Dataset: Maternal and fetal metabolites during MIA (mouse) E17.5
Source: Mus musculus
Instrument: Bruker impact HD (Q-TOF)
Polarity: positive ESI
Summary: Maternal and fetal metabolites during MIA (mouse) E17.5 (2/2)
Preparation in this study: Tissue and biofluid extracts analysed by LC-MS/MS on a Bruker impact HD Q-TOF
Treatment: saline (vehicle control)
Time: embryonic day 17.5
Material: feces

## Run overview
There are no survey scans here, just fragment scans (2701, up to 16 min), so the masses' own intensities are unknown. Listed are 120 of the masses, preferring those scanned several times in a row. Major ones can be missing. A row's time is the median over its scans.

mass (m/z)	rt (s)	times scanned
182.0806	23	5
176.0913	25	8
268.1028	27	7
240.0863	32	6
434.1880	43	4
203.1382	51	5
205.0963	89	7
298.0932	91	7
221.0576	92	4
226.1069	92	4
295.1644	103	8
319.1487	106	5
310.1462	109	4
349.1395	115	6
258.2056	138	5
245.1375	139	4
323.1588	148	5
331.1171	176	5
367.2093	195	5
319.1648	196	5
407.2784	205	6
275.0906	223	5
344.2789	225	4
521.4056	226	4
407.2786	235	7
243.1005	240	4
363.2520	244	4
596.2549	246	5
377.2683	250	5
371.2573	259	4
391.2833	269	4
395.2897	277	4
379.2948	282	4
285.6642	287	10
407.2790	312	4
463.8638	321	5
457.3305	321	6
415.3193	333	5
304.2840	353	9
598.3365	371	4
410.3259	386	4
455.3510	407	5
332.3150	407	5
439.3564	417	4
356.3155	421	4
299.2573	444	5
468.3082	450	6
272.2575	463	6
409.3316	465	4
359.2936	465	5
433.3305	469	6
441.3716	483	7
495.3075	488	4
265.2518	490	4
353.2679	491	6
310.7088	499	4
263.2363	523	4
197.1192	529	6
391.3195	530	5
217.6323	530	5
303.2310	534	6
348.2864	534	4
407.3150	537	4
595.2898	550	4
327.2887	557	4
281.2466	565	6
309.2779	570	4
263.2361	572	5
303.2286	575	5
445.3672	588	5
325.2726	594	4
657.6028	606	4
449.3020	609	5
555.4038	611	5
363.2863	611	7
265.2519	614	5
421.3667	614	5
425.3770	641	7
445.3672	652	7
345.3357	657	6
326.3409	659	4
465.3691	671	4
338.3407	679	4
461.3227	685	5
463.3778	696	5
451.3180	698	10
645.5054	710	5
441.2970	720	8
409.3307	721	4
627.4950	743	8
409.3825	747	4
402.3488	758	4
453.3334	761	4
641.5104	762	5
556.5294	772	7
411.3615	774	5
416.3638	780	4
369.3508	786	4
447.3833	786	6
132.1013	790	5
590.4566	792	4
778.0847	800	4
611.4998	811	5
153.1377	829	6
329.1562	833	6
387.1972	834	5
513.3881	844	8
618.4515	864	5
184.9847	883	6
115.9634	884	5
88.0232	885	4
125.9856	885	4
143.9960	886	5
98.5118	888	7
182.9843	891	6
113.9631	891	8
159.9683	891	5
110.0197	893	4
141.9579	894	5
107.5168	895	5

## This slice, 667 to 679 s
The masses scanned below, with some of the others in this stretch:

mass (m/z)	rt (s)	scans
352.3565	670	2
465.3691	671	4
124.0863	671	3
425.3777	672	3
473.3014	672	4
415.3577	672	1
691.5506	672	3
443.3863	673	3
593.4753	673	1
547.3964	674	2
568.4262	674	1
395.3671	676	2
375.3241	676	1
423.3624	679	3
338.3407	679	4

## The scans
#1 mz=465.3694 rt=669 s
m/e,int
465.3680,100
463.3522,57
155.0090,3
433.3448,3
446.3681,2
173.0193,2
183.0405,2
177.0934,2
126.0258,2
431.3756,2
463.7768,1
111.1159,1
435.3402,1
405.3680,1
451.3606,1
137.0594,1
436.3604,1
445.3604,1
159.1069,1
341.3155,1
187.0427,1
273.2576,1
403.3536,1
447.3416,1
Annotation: Tentative composition C30H50NaO2+. This ion alone may not settle the call.

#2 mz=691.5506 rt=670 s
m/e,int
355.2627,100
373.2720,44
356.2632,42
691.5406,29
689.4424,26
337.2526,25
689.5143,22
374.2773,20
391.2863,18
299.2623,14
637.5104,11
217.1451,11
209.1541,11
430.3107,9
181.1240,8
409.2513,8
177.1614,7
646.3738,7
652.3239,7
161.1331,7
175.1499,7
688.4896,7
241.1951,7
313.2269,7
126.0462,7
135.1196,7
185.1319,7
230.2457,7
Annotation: Tentative composition C42H75O7+.
Peaks:
- 691.5406: precursor
- 373.2720: C24H37O3+
- 355.2627: C24H35O2+
- 337.2526: C24H33O+
- 241.1951: C18H25+
- 209.1541: C13H21O2+
- 185.1319: C14H17+

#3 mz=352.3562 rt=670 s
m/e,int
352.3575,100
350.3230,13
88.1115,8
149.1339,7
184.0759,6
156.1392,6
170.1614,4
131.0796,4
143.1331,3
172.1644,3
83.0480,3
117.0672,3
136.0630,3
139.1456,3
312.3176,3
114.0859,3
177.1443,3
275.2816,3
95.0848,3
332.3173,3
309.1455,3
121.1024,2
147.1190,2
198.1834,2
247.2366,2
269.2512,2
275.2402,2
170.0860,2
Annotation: Fragments with one fitting formula: 95.0848 C7H11+, 88.1115 C5H14N+.

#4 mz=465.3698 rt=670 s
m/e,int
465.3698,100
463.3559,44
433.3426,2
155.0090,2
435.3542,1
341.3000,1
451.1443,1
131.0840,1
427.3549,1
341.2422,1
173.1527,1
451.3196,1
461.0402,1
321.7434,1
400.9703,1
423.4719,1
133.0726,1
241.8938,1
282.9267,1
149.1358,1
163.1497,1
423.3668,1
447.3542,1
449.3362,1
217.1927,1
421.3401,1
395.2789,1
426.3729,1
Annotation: The ion is C30H50NaO2+. This ion alone may not settle the call.

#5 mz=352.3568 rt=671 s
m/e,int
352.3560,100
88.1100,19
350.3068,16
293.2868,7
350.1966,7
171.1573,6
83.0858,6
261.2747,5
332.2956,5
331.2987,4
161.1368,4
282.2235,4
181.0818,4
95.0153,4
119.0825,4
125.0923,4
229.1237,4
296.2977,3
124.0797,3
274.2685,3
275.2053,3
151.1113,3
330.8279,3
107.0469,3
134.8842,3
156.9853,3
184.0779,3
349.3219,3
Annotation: Tentative composition C23H46NO+.

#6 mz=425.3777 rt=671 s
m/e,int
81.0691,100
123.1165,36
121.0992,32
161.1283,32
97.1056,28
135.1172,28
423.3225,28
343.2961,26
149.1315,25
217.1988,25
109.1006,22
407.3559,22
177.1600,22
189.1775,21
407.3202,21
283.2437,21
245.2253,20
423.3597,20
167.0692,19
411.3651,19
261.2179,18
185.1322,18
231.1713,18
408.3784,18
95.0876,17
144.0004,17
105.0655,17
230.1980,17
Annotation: Fragments with one fitting formula: 149.1315 C11H17+, 135.1172 C10H15+, 123.1165 C9H15+, 109.1006 C8H13+, 81.0691 C6H9+.

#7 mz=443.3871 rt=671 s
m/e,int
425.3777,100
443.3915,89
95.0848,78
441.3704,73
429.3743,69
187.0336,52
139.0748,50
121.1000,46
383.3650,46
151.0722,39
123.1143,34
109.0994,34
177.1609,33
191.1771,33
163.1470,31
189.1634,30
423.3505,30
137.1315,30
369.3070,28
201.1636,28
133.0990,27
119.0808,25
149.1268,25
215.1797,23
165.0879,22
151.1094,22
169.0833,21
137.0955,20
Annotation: Neutral losses: C2H4O2 to 383.3650. Ranked ion formulas (unconfirmed): C30H51O2+, score 0.91. Assuming C30H51O2+: peaks explained: 425.3777 C30H49O+, 383.3650 C28H47+, 215.1797 C16H23+, 201.1636 C15H21+, 189.1634 C14H21+, 163.1470 C12H19+, 139.0748 C8H11O2+, 137.1315 C10H17+, 137.0955 C9H13O+, 121.1000 C9H13+, 95.0848 C7H11+.

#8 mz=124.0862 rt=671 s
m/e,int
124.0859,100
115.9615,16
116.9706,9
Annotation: Tentative composition C6H10N3+. A better scan would help confirm this.

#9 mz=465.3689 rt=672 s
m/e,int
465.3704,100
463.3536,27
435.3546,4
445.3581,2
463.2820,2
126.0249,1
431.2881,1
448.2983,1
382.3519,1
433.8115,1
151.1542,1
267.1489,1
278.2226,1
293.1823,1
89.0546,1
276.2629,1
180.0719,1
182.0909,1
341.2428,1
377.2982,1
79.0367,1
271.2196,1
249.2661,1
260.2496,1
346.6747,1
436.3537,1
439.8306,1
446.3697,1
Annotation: The ion is C30H50NaO2+. This ion alone may not settle the call.

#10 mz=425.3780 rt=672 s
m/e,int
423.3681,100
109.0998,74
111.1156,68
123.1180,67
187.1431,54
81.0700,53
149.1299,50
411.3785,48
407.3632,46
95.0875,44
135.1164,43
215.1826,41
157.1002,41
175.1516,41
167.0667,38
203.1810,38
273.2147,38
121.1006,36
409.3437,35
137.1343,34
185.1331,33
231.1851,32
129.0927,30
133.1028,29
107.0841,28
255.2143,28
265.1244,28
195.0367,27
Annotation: Fragments with one fitting formula: 157.1002 C12H13+, 135.1164 C10H15+, 121.1006 C9H13+, 111.1156 C8H15+, 81.0700 C6H9+.

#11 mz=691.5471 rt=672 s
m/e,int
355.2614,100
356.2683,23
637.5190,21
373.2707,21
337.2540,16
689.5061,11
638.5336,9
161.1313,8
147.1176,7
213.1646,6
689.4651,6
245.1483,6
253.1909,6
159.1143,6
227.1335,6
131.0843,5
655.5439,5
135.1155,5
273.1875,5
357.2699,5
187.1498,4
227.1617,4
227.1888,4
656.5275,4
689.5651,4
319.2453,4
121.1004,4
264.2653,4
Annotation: Likely formula C42H74O7 ([M+H]+, ion C42H75O7+).
Peaks:
- 637.5190: C42H69O4+ (loss of 3 H2O)
- 373.2707: C24H37O3+
- 356.2683: C24H36O2+•
- 355.2614: C24H35O2+
- 227.1617: C13H23O3+
- 161.1313: C12H17+
- 135.1155: C10H15+
- 131.0843: C10H11+
Ranked candidates for C42H74O7 [M+H]+:
- CCCCCCC(O)CCCCCCCCCCC(=O)OC1CCC2(C)C(C1)CC(O)C1C2CC(O)C2(C)C(C(C)CCC(=O)O)CCC12 (in silico), p=0.13
- CC(CCC(=O)OCCCCCCCCCCCCCCCCCC(=O)O)C1CCC2C3C(O)CC4CC(O)CCC4(C)C3CC(O)C12C (in silico), p=0.06
- not listed, p=0.81

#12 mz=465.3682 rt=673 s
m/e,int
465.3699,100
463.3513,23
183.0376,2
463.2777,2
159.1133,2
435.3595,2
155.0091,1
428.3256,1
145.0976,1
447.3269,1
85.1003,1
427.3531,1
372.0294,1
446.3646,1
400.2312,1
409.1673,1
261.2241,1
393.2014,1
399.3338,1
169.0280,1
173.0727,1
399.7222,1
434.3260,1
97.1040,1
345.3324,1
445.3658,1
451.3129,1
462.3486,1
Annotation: The ion is C30H50NaO2+. This ion alone may not settle the call.

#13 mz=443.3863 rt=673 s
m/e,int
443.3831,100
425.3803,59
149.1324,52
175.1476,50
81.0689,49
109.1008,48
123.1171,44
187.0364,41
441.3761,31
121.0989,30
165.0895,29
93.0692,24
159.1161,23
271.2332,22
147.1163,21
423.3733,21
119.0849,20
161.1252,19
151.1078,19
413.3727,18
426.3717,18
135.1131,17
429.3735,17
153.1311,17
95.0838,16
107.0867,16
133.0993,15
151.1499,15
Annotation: The ion is C30H51O2+.

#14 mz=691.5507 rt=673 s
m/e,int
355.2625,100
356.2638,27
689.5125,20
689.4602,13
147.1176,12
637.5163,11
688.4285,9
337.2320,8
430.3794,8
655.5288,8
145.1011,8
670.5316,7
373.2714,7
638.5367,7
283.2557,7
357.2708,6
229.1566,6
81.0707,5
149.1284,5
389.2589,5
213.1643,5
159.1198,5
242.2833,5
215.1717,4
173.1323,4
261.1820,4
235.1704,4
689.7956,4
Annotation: Tentative composition C42H75O7+. A better scan would help confirm this.
Peaks:
- 655.5288: C42H71O5+ (loss of 2 H2O)
- 637.5163: C42H69O4+ (loss of 3 H2O)
- 373.2714: C24H37O3+
- 355.2625: C24H35O2+
- 261.1820: C17H25O2+
- 229.1566: C16H21O+
- 213.1643: C16H21+
- 173.1323: C13H17+
- 145.1011: C11H13+
- 81.0707: C6H9+

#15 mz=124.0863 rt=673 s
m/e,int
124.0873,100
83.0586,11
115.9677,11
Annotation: Tentative composition C6H10N3+. A better scan would help confirm this.

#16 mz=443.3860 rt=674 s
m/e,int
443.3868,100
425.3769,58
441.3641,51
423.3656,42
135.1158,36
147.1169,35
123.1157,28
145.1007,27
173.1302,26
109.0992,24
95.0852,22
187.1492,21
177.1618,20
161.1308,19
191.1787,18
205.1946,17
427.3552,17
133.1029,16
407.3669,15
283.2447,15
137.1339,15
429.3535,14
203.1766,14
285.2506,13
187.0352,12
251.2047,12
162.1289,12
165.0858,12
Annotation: Likely formula C30H50O2 ([M+H]+, ion C30H51O2+).

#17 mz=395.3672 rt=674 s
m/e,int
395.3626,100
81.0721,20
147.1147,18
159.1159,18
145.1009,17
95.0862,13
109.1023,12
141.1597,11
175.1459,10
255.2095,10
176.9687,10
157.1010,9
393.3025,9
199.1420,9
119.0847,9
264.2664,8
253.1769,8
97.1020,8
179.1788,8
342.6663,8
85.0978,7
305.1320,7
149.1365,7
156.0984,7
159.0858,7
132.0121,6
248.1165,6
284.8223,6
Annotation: Tentative composition C29H47+.

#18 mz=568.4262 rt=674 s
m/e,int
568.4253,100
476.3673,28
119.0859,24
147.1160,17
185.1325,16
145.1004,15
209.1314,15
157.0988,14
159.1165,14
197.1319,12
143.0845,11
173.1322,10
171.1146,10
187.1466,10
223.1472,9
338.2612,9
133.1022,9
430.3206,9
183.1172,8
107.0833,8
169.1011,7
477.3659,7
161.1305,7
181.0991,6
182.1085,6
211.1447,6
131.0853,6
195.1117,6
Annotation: Fragments with one fitting formula: 173.1322 C13H17+, 169.1011 C13H13+, 159.1165 C12H15+, 147.1160 C11H15+, 145.1004 C11H13+, 143.0845 C11H11+, 131.0853 C10H11+, 119.0859 C9H11+.

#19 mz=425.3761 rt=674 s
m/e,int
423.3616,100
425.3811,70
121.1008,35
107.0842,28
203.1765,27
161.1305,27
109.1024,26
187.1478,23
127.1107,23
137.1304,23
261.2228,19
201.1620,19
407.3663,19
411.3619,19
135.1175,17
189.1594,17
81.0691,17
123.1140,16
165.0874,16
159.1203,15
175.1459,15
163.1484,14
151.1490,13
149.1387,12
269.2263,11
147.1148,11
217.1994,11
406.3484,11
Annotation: Appears at about the same time as scan 16, and together they fit one molecule, C30H50O2, as [M+H]+ there and [M+H-H2O]+ here. From this scan alone: Neutral losses: H2O to 407.3663. Ranked ion formulas (unconfirmed): C30H49O+, score 0.86. Assuming C30H49O+: fragment formulas: 411.3619 C29H47O+, 407.3663 C30H47+, 269.2263 C20H29+, 201.1620 C15H21+, 187.1478 C14H19+, 163.1484 C12H19+, 127.1107 C8H15O+, 121.1008 C9H13+, 107.0842 C8H11+, 81.0691 C6H9+.

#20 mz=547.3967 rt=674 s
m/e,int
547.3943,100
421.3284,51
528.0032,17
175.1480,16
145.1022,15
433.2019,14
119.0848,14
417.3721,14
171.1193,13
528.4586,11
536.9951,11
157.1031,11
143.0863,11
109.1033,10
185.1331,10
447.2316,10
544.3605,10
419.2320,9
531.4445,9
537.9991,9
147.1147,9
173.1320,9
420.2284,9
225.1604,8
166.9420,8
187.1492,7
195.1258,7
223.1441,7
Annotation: Tentative composition C33H55O6+.

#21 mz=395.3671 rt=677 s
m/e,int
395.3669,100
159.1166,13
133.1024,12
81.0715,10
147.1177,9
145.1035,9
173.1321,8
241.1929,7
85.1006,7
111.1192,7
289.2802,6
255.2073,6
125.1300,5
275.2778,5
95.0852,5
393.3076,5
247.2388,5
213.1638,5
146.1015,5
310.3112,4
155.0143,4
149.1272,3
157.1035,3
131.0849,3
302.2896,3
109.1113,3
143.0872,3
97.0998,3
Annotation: Tentative composition C29H47+.

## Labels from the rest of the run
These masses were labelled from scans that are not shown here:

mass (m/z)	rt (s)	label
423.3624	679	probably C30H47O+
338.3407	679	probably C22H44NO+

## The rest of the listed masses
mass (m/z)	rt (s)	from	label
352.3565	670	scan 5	tentatively C23H46NO+
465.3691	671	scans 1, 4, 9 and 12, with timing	probably [M+Na]+ of the molecule that gives 443.3863 (C30H50O2)
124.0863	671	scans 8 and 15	tentatively C6H10N3+
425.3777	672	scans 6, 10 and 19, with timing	probably [M+H-H2O]+ of the molecule that gives 443.3863 (C30H50O2)
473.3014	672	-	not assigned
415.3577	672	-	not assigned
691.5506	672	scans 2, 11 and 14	probably C42H74O7 [M+H]+
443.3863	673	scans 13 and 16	probably C30H50O2 [M+H]+
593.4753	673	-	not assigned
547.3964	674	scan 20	tentatively C33H55O6+
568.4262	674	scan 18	not assigned
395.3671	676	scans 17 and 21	tentatively C29H47+
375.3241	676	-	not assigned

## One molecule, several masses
- At 673 s, 3 masses probably come from one molecule, C30H50O2: 443.3863 [M+H]+, 465.3691 [M+Na]+ and 425.3777 [M+H-H2O]+.